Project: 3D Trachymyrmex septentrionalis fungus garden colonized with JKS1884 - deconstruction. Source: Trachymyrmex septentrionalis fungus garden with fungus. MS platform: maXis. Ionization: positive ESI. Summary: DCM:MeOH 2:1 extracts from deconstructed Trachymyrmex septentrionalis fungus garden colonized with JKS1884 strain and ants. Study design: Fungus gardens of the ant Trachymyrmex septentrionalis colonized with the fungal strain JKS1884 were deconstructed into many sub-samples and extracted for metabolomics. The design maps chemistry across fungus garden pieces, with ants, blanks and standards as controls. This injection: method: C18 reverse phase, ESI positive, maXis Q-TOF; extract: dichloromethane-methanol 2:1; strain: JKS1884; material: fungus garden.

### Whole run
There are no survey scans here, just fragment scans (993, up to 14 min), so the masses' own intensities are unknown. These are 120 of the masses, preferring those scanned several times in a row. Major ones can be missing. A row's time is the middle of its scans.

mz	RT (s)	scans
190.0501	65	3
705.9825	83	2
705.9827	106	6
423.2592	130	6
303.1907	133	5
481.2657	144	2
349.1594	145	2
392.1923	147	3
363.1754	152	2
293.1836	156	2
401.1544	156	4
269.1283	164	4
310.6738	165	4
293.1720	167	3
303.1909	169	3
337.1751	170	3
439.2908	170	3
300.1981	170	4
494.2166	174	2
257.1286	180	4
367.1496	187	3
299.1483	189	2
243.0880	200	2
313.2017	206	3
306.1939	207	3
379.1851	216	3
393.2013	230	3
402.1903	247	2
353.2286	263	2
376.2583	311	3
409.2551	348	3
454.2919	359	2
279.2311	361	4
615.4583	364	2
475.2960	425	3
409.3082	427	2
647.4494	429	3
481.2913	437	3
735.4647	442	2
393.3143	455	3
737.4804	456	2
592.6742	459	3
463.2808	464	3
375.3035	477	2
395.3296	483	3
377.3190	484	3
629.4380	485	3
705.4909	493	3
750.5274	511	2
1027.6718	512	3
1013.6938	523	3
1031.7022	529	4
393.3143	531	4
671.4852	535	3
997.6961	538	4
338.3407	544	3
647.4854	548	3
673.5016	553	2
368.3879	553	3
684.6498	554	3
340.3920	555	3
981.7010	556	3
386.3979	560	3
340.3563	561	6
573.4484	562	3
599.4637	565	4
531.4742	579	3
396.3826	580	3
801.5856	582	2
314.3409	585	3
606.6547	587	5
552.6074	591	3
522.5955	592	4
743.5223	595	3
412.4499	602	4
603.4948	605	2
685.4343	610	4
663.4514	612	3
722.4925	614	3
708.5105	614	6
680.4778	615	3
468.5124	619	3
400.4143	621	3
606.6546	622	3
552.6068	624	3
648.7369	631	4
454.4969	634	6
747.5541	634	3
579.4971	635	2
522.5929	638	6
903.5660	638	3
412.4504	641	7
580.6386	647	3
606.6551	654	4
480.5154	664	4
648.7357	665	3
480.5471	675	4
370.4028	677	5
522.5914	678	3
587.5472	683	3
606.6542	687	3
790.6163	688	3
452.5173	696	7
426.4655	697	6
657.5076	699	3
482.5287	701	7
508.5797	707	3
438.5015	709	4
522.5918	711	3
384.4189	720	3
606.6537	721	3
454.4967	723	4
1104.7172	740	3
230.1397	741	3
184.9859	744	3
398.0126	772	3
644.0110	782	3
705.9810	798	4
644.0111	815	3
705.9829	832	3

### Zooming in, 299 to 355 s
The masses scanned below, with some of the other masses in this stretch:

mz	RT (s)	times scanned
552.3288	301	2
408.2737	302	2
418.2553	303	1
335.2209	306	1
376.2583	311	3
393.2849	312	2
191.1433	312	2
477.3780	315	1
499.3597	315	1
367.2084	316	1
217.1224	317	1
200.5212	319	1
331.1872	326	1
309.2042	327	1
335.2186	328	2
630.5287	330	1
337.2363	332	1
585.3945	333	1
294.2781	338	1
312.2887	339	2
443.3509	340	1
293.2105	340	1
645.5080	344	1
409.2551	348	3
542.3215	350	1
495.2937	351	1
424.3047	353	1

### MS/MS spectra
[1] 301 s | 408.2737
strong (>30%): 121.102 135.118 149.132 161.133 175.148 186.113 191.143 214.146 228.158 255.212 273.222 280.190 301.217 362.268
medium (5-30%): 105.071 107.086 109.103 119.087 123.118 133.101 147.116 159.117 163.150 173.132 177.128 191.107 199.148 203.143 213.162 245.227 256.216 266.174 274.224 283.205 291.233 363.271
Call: Ion C23H38NO5+, likely [M+H]+ of C23H37NO5; structure open.
Assigned peaks:
m/z 107.086 C8H11+
m/z 121.102 C9H13+
m/z 123.118 C9H15+
m/z 133.101 C10H13+
m/z 147.116 C11H15+
m/z 149.132 C11H17+
m/z 159.117 C12H15+
m/z 161.133 C12H17+
m/z 175.148 C13H19+
m/z 177.128 C12H17O+
m/z 186.113 C9H16NO3+
m/z 191.107 C12H15O2+
m/z 191.143 C13H19O+
m/z 199.148 C15H19+
m/z 203.143 C14H19O+
m/z 245.227 C18H29+ (loss of C5H9NO5)
m/z 255.212 C19H27+ (loss of C4H11NO5)
m/z 266.174 C15H24NO3+ (loss of C8H14O2)
m/z 273.222 C19H29O+ (loss of C4H9NO4)
m/z 283.205 C20H27O+
m/z 291.233 C19H31O2+ (loss of C4H7NO3)
m/z 301.217 C20H29O2+ (loss of C3H9NO3)
m/z 362.268 C22H36NO3+ (loss of CH2O2)
Structure candidates for C23H37NO5 [M+H]+, most likely first:
C=C1CCC2C(C)(C(=O)O)CCCC2(C)C1CCC(C)CC(=O)NC(C)C(=O)O (in silico) (0.09)
C=C1CCC2C(C)(C(=O)NC(C)C(=O)O)CCCC2(C)C1CCC(C)CC(=O)O (in silico) (0.03)
something else (0.88)

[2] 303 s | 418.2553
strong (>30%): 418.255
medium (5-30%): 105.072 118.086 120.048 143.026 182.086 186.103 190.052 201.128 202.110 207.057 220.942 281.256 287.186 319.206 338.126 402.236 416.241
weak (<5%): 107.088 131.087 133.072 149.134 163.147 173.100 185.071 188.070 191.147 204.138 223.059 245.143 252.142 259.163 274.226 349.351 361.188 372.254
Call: The ion is C22H37NNaO5+. This ion alone may not settle the call.

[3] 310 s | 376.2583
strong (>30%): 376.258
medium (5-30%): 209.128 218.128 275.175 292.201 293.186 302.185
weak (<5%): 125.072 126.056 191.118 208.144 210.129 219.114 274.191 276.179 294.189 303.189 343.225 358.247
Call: The ion is C21H34N3O3+.
Assigned peaks:
m/z 208.144 C11H18N3O+ (loss of C10H16O2)
m/z 209.128 C11H17N2O2+ (loss of C10H17NO)
m/z 218.128 C12H16N3O+ (loss of C9H18O2)
m/z 219.114 C12H15N2O2+ (loss of C9H19NO)
m/z 275.175 C16H23N2O2+ (loss of C5H11NO)
m/z 292.201 C16H26N3O2+ (loss of C5H8O)
m/z 293.186 C16H25N2O3+ (loss of C5H9N)
m/z 302.185 C17H24N3O2+ (loss of C4H10O)
m/z 376.258 precursor

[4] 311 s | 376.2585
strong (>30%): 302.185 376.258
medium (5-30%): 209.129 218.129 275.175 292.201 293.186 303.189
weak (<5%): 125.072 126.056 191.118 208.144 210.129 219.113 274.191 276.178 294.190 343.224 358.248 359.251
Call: The ion is C21H34N3O3+.
Assigned peaks:
m/z 125.072 C6H9N2O+
m/z 126.056 C6H8NO2+
m/z 208.144 C11H18N3O+ (loss of C10H16O2)
m/z 209.129 C11H17N2O2+ (loss of C10H17NO)
m/z 218.129 C12H16N3O+ (loss of C9H18O2)
m/z 219.113 C12H15N2O2+ (loss of C9H19NO)
m/z 274.191 C16H24N3O+ (loss of C5H10O2)
m/z 275.175 C16H23N2O2+ (loss of C5H11NO)
m/z 292.201 C16H26N3O2+ (loss of C5H8O)
m/z 293.186 C16H25N2O3+ (loss of C5H9N)
m/z 302.185 C17H24N3O2+ (loss of C4H10O)
m/z 358.248 C21H32N3O2+ (loss of H2O)
m/z 376.258 precursor

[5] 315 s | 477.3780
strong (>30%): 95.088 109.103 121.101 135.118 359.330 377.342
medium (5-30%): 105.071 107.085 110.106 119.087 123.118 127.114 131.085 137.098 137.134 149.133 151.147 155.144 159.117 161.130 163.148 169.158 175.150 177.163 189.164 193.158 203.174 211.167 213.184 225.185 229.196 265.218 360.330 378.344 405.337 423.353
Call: Ion C26H53O7+, likely [M+H]+ of C26H52O7; structure open. This ion alone may not settle the call.
Assigned peaks:
m/z 105.071 C8H9+
m/z 107.085 C8H11+
m/z 119.087 C9H11+
m/z 121.101 C9H13+
m/z 123.118 C9H15+
m/z 131.085 C10H11+
m/z 135.118 C10H15+
m/z 137.134 C10H17+
m/z 149.133 C11H17+
m/z 155.144 C10H19O+
m/z 159.117 C12H15+
m/z 163.148 C12H19+
m/z 169.158 C11H21O+
m/z 189.164 C14H21+
m/z 193.158 C13H21O+
m/z 213.184 C13H25O2+
m/z 225.185 C14H25O2+
m/z 229.196 C17H25+
m/z 359.330 C25H43O+
m/z 377.342 C25H45O2+
m/z 405.337 C26H45O3+

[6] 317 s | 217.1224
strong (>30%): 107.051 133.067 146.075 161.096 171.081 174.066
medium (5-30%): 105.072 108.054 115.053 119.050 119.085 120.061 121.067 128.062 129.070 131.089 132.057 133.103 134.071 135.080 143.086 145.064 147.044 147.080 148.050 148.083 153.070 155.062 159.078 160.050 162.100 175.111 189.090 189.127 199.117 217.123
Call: The ion is C14H17O2+. A better scan would help confirm this.

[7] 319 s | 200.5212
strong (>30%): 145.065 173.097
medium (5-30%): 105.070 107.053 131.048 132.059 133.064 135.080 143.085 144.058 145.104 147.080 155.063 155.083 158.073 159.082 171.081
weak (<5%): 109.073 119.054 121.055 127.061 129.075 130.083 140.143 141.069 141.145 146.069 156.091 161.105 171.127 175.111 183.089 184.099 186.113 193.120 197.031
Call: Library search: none. Formula: undetermined.

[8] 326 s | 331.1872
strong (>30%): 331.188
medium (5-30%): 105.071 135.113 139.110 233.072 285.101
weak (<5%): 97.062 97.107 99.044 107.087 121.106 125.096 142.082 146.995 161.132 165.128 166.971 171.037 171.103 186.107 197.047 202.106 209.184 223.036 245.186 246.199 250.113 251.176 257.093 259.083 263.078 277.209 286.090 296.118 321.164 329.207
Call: Best ion formula, uncertain: C18H28NaO4+.

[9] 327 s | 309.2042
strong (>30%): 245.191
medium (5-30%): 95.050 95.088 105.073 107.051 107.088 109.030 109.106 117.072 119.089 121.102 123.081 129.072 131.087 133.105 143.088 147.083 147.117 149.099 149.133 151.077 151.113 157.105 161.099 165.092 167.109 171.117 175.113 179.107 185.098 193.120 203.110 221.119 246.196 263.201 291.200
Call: The ion is C18H29O4+. A better scan would help confirm this.

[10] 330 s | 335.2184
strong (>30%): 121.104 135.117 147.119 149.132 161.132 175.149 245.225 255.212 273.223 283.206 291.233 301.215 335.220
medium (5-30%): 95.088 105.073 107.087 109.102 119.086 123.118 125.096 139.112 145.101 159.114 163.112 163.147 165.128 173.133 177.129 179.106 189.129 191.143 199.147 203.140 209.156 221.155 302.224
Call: Best ion formula, uncertain: C18H32NaO4+. A better scan would help confirm this.
Assigned peaks:
m/z 107.087 C8H11+
m/z 109.102 C8H13+
m/z 119.086 C9H11+
m/z 125.096 C8H13O+
m/z 135.117 C10H15+
m/z 139.112 C9H15O+ (loss of C9H17NaO3)
m/z 145.101 C11H13+
m/z 149.132 C11H17+ (loss of C7H15NaO4)
m/z 161.132 C12H17+
m/z 163.112 C11H15O+
m/z 165.128 C11H17O+ (loss of C7H15NaO3)
m/z 173.133 C13H17+
m/z 175.149 C13H19+
m/z 179.106 C9H16NaO2+ (loss of C9H16O2)
m/z 191.143 C13H19O+
m/z 199.147 C15H19+
m/z 203.140 C12H20NaO+ (loss of C6H12O3)
m/z 221.155 C14H21O2+
m/z 335.220 precursor

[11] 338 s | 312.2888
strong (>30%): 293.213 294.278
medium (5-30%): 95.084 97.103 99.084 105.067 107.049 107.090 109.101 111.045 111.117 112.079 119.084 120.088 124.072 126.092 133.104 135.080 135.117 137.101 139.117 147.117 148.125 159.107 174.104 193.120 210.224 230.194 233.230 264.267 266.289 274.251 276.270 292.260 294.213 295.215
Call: Ion C19H38NO2+, likely [M+H]+ of C19H37NO2; structure open.

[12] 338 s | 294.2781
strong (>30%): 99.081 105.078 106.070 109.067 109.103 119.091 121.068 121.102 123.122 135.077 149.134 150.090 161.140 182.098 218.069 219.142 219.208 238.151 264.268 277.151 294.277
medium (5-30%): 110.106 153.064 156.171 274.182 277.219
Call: Best ion formula, uncertain: C19H36NO+.

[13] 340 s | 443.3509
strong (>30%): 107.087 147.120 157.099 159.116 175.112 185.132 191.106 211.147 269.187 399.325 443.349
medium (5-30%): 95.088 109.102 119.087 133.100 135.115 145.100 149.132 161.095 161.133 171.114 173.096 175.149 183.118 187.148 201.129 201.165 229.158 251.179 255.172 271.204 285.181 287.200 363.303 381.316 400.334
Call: The ion is C29H47O3+.

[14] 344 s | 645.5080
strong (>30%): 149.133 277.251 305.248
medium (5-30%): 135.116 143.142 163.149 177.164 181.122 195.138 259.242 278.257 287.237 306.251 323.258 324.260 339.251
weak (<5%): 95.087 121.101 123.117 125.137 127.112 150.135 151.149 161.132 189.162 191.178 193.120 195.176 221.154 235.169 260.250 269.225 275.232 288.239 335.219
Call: The ion is C40H69O6+.
Assigned peaks:
m/z 135.116 C10H15+
m/z 149.133 C11H17+
m/z 163.149 C12H19+
m/z 177.164 C13H21+
m/z 181.122 C11H17O2+
m/z 195.138 C12H19O2+
m/z 259.242 C19H31+
m/z 287.237 C20H31O+
m/z 305.248 C20H33O2+
m/z 323.258 C20H35O3+

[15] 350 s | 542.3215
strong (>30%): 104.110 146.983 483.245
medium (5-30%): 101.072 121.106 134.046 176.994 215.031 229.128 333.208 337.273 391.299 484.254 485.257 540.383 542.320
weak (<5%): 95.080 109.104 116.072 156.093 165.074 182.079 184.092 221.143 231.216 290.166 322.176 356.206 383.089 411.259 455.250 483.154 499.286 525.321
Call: Best ion formula, uncertain: C26H50NNaO7P+. A better scan would help confirm this.

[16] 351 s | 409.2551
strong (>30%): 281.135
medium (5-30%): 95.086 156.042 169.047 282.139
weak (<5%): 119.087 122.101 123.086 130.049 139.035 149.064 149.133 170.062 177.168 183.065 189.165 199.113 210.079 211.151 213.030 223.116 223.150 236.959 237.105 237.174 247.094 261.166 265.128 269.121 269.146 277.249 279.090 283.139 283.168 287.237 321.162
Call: Best ion formula, uncertain: C21H38NaO6+.
Assigned peaks:
m/z 95.086 C7H11+
m/z 169.047 C6H10NaO4+
m/z 281.135 C13H22NaO5+ (loss of C8H16O)
m/z 287.237 C20H31O+
Structure candidates for C21H38O6 [M+Na]+, most likely first:
6-deoxyerythronolide B, CCC1OC(=O)C(C)C(O)C(C)C(O)C(C)CC(C)C(=O)C(C)C(O)C1C (0.21)
something else (0.79)

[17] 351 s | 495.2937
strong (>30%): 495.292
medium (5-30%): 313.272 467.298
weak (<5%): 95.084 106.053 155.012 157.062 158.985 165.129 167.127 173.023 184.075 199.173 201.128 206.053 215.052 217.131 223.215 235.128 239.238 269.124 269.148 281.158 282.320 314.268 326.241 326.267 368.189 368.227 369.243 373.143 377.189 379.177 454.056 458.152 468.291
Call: Best ion formula, uncertain: C26H40N4NaO4+. This ion alone may not settle the call.
Assigned peaks:
m/z 167.127 C6H16N4Na+
m/z 184.075 C12H10NO+
m/z 201.128 C14H17O+
m/z 206.053 C7H9N3NaO3+
m/z 217.131 C11H18N2NaO+
m/z 223.215 C12H28N2Na+
m/z 239.238 C16H31O+
m/z 269.148 C11H22N2NaO4+
m/z 281.158 C11H22N4NaO3+
m/z 326.241 C15H33N3NaO3+ (loss of C11H7NO)
m/z 467.298 C25H40N4NaO3+ (loss of CO)
m/z 495.292 precursor

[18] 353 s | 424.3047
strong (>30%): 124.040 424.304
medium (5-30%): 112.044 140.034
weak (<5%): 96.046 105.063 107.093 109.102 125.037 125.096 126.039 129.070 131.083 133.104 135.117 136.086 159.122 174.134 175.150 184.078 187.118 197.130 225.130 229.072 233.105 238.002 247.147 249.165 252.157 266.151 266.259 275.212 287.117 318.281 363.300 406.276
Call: Best ion formula, uncertain: C24H42NO5+.
Assigned peaks:
m/z 124.040 C6H6NO2+
m/z 129.070 C10H9+
m/z 135.117 C10H15+
m/z 140.034 C6H6NO3+
m/z 424.304 precursor

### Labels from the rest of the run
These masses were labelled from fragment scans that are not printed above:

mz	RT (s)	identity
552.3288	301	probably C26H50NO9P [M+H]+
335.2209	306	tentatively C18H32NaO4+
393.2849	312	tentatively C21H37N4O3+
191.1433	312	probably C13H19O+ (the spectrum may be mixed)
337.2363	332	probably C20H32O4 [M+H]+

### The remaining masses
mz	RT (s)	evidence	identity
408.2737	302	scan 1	probably C23H37NO5 [M+H]+
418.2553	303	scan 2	probably C22H37NNaO5+
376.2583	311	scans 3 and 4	C21H34N3O3+
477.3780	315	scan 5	probably C26H52O7 [M+H]+
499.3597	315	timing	probably [M+Na]+ of the molecule that gives 477.3780 (C26H52O7)
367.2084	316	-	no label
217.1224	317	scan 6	probably C14H17O2+
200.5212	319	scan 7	no label
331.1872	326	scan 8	tentatively C18H28NaO4+
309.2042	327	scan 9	probably C18H29O4+
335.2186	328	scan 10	tentatively C18H32NaO4+
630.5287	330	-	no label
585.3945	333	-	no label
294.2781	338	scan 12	tentatively C19H36NO+
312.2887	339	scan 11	probably C19H37NO2 [M+H]+
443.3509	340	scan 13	probably C29H47O3+
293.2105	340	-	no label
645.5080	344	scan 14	C40H69O6+
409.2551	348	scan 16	tentatively C21H38NaO6+
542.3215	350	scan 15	tentatively C26H50NNaO7P+
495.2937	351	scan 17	tentatively C26H40N4NaO4+
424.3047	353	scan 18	tentatively C24H42NO5+

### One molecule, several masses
- At 315 s, 2 masses probably come from one molecule, C26H52O7: 477.3780 [M+H]+ and 499.3597 [M+Na]+.